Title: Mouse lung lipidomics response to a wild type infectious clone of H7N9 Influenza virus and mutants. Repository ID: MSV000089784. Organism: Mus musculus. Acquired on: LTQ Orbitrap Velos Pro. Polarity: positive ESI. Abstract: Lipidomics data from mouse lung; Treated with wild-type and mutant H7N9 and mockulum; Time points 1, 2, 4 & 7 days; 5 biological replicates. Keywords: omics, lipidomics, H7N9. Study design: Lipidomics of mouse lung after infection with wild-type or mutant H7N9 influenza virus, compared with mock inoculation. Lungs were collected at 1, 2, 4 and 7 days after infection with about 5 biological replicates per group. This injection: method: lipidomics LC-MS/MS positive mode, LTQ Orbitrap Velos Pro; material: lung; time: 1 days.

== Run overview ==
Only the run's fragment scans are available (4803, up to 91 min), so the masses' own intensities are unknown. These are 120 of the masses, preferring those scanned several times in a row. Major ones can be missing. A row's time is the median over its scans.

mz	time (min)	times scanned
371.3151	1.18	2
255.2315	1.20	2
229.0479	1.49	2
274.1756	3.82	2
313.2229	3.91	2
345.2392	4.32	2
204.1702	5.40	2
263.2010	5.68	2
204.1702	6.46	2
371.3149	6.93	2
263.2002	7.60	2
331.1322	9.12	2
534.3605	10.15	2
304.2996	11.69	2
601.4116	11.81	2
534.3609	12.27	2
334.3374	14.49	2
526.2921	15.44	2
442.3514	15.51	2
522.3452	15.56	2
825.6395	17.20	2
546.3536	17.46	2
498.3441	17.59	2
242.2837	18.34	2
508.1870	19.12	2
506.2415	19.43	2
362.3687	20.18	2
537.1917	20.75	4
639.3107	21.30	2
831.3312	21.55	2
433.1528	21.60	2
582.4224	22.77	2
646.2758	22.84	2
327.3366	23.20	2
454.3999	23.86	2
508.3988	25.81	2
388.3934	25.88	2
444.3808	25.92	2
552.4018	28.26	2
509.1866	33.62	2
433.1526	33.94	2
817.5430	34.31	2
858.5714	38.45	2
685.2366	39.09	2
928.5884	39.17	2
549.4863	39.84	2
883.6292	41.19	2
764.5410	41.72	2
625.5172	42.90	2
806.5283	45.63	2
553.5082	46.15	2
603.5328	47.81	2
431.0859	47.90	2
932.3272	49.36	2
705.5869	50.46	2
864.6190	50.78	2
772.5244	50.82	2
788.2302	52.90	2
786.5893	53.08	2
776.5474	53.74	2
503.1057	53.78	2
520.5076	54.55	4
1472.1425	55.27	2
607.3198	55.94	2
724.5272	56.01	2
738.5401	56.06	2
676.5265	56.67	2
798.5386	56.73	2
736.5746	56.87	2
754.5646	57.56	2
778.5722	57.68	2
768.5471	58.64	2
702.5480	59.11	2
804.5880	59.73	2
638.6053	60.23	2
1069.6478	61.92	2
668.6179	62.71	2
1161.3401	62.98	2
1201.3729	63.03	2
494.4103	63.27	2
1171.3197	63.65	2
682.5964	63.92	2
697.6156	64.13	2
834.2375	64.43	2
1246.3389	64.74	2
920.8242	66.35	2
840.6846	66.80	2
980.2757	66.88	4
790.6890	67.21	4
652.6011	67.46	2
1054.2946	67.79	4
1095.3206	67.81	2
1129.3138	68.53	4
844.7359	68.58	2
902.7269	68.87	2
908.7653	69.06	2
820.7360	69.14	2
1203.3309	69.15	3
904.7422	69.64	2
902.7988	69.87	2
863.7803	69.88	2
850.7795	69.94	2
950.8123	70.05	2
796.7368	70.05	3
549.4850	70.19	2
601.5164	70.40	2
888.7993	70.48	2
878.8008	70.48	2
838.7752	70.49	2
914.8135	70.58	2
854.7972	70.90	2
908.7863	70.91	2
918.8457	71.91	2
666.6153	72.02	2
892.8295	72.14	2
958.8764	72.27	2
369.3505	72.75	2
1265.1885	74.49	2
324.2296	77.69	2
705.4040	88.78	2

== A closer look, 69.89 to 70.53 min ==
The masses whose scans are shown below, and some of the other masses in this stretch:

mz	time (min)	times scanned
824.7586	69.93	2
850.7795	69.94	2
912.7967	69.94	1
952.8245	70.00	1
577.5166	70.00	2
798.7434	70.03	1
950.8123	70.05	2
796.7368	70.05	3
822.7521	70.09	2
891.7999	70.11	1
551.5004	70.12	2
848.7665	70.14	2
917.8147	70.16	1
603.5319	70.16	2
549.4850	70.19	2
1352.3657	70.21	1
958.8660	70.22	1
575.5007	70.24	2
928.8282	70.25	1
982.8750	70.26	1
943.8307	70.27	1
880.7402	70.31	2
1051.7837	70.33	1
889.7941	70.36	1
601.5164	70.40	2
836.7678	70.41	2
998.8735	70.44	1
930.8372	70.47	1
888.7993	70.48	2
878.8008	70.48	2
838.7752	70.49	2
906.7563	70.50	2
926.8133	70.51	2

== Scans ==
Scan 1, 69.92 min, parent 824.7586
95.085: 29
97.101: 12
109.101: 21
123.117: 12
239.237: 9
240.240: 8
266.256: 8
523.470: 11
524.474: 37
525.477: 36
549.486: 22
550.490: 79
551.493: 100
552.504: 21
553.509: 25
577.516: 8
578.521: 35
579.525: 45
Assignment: Ion formula probably C51H100NO6+. What was isolated is the M+2 isotope of that ion.

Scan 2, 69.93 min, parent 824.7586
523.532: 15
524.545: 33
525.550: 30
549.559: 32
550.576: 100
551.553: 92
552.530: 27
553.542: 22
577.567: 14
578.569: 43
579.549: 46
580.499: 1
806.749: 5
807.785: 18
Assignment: Ion formula probably C51H100NO6+. What was isolated is the M+2 isotope of that ion.

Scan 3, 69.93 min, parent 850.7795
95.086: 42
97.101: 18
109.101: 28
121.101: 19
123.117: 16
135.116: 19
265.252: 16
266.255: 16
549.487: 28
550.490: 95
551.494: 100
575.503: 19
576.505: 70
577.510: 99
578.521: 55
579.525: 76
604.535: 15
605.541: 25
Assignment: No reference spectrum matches. No formula scored well. Small ions: 135.116 C10H15+, 123.117 C9H15+, 121.101 C9H13+, 109.101 C8H13+, 97.101 C7H13+, 95.086 C7H11+.

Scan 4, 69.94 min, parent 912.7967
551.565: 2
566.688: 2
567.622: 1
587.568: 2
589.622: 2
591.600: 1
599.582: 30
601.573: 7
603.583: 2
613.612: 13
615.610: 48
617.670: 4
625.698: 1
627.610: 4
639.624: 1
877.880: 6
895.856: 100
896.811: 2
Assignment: Ion formula probably C58H106NO6+. Much of the strong signal is not assigned to this ion.

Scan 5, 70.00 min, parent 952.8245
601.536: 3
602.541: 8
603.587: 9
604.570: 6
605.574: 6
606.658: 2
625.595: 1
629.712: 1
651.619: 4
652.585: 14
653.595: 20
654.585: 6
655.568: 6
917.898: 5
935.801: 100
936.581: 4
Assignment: Ion formula probably C61H108NO6+. What was isolated is the M+2 isotope of that ion.

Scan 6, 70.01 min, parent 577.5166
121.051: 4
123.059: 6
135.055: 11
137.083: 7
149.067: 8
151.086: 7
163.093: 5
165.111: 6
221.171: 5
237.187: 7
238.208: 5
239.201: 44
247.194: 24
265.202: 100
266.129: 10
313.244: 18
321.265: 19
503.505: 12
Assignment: The ion is C37H69O4+. This scan alone may not settle the call.

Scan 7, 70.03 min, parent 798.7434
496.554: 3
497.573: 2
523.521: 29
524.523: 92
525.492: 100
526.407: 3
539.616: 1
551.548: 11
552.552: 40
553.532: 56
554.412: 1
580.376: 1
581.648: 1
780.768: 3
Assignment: The ion is C49H98NO6+. What was isolated is the M+2 isotope of that ion.

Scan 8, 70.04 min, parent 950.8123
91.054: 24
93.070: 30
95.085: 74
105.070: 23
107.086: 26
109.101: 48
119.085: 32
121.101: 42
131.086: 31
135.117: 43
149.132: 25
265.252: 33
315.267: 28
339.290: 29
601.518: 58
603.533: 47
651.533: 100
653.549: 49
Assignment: [M+NH4]+ of TG 58:7, C61H104O6 (rule-based lipid annotation).
Peak assignments: 653.549: C43H73O4+ | 651.533: C43H71O4+ | 603.533: C39H71O4+ | 601.518: C39H69O4+ | 339.290: C21H39O3+ | 315.267: C22H35O+ | 265.252: C18H33O+ | 149.132: C11H17+ | 135.117: C10H15+ | 131.086: C10H11+ | 121.101: C9H13+ | 119.085: C9H11+ | 109.101: C8H13+ | 107.086: C8H11+ | 105.070: C8H9+ | 95.085: C7H11+ | 93.070: C7H9+ | 91.054: C7H7+

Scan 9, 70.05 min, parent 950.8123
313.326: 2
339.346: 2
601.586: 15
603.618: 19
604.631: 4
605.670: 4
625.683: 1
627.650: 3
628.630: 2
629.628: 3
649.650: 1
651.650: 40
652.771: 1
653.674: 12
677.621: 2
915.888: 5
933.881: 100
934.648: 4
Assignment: The ion is C61H108NO6+. This scan alone may not settle the call. Much of the strong signal is not assigned to this ion.

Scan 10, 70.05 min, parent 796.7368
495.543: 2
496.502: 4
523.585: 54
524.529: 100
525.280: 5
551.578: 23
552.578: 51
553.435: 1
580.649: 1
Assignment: Ion formula probably C49H98NO6+.

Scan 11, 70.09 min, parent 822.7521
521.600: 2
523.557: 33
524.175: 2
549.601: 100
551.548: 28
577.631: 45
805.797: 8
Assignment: Ion formula probably C51H100NO6+. This scan alone may not settle the call.

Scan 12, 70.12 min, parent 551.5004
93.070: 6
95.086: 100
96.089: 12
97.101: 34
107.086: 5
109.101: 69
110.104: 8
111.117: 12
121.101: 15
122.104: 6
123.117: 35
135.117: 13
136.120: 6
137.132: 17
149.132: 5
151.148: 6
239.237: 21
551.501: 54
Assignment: The ion is C35H67O4+. (p = 1.00).
Peak assignments: 551.501: precursor | 239.237: C16H31O+ | 151.148: C11H19+ | 149.132: C11H17+ | 137.132: C10H17+ | 135.117: C10H15+ | 123.117: C9H15+ | 121.101: C9H13+ | 111.117: C8H15+ | 109.101: C8H13+ | 107.086: C8H11+ | 97.101: C7H13+ | 95.086: C7H11+ | 93.070: C7H9+

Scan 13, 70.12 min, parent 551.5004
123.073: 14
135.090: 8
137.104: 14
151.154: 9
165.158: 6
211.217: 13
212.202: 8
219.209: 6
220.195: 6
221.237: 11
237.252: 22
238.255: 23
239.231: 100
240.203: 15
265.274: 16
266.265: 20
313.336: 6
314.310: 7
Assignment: The ion is C35H67O4+. This scan alone may not settle the call.

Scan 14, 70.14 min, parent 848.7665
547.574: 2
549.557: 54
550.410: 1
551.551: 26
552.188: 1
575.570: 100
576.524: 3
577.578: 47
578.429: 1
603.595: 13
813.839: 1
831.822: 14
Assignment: Ion formula probably C53H102NO6+.

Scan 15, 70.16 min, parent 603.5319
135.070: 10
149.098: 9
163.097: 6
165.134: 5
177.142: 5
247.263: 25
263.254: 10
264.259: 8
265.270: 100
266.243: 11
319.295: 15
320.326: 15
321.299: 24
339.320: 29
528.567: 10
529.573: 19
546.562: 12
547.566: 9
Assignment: The ion is C39H71O4+. This scan alone may not settle the call. Much of the strong signal is not assigned to this ion.

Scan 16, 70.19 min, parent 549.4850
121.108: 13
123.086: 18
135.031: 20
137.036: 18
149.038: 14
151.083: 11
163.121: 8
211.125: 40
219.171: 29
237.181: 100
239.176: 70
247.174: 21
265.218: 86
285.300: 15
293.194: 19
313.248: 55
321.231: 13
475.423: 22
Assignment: The ion is C35H65O4+. This scan alone may not settle the call.

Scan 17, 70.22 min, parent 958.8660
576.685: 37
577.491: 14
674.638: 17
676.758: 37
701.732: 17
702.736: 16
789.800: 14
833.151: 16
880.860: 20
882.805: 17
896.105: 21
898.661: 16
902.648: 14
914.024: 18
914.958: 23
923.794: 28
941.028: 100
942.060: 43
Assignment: Ion formula probably C61H114NO6+. What was isolated is the M+2 isotope of that ion.

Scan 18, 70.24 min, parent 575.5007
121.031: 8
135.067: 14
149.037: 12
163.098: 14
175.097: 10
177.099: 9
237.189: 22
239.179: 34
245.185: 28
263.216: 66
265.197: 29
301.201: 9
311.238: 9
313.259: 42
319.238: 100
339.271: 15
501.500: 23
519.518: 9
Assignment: The ion is C37H67O4+. This scan alone may not settle the call.

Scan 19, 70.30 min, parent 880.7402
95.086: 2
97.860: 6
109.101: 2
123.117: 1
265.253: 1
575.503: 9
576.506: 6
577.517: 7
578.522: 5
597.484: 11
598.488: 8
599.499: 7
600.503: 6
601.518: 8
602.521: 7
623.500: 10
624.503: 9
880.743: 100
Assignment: Ion formula probably C55H100NaO6+.

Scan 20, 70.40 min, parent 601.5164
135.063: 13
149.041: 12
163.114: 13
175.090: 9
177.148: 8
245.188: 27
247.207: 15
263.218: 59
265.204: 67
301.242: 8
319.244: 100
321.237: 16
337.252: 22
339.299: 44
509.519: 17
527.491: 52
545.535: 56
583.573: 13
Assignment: Ion formula probably C39H69O4+. This scan alone may not settle the call. Much of the strong signal is not assigned to this ion.

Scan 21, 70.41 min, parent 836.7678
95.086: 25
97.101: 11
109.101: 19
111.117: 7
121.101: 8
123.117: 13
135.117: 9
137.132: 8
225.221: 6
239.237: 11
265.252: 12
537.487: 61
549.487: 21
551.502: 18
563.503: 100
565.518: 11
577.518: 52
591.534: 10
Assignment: Level 3: TG 49:1 | C52H98O6 | [M+NH4]+.
Peak assignments: 591.534: C38H71O4+ | 577.518: C37H69O4+ | 565.518: C36H69O4+ | 563.503: C36H67O4+ | 551.502: C35H67O4+ | 549.487: C35H65O4+ | 537.487: C34H65O4+ | 265.252: C18H33O+ | 239.237: C16H31O+ | 225.221: C15H29O+ | 137.132: C10H17+ | 135.117: C10H15+ | 123.117: C9H15+ | 121.101: C9H13+ | 111.117: C8H15+ | 109.101: C8H13+ | 97.101: C7H13+ | 95.086: C7H11+

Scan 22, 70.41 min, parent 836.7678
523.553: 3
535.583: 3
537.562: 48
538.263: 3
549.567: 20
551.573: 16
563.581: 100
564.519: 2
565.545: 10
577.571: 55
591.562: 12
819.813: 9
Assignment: The ion is C52H102NO6+. This scan alone may not settle the call.

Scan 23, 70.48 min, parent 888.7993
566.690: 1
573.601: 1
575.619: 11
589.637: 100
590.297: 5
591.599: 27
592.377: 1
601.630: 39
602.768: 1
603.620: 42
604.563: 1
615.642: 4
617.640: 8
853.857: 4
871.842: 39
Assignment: Ion formula probably C56H106NO6+.

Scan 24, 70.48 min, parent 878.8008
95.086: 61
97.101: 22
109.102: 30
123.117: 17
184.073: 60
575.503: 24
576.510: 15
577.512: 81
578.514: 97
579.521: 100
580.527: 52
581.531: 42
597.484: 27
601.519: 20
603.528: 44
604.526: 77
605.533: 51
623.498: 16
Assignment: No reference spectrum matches. No formula scored well. Small ions: 123.117 C9H15+, 109.102 C8H13+, 97.101 C7H13+, 95.086 C7H11+.

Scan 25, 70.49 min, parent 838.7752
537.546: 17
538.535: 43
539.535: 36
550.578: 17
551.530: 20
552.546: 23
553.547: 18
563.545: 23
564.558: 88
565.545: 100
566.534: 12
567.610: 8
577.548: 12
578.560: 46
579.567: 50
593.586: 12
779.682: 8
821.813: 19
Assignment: The ion is C52H102NO6+. What was isolated is the M+2 isotope of that ion.

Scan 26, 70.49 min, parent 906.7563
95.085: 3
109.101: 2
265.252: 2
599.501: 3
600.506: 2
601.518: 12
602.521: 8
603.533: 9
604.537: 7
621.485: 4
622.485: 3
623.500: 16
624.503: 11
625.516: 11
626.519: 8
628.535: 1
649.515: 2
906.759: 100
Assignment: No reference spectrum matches. No formula scored well. Small ions: 109.101 C8H13+, 95.085 C7H11+.

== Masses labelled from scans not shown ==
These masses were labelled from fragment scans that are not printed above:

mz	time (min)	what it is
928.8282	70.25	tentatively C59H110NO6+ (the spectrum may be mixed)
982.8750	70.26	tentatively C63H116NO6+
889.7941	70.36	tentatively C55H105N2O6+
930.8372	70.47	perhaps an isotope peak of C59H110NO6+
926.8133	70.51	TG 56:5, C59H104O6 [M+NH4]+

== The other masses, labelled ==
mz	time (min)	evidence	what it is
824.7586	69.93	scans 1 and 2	perhaps an isotope peak of C51H100NO6+
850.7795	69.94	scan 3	unknown
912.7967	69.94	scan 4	tentatively C58H106NO6+ (the spectrum may be mixed)
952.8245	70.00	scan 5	perhaps an isotope peak of C61H108NO6+
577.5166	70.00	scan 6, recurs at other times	probably C37H69O4+ (perhaps background, or a peak's tail)
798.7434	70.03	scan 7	perhaps an isotope peak of C49H98NO6+
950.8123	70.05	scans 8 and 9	TG 58:7, C61H104O6 [M+NH4]+
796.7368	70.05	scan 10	tentatively C49H98NO6+
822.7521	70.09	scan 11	tentatively C51H100NO6+
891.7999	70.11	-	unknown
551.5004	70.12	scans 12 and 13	C35H67O4+
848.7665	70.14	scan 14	tentatively C53H102NO6+
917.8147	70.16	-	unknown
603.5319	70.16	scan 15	probably C39H71O4+ (the spectrum may be mixed)
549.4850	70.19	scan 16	probably C35H65O4+
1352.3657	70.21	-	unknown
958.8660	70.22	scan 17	perhaps an isotope peak of C61H114NO6+
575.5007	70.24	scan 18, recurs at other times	probably C37H67O4+ (perhaps background, or a peak's tail)
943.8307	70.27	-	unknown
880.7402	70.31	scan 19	perhaps an isotope peak of C55H100NaO6+
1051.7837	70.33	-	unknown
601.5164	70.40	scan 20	tentatively C39H69O4+ (the spectrum may be mixed)
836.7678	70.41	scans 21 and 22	TG 49:1, C52H98O6 [M+NH4]+
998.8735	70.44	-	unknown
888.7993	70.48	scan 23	tentatively C56H106NO6+
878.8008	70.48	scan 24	unknown
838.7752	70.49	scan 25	perhaps an isotope peak of C52H102NO6+
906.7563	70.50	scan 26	unknown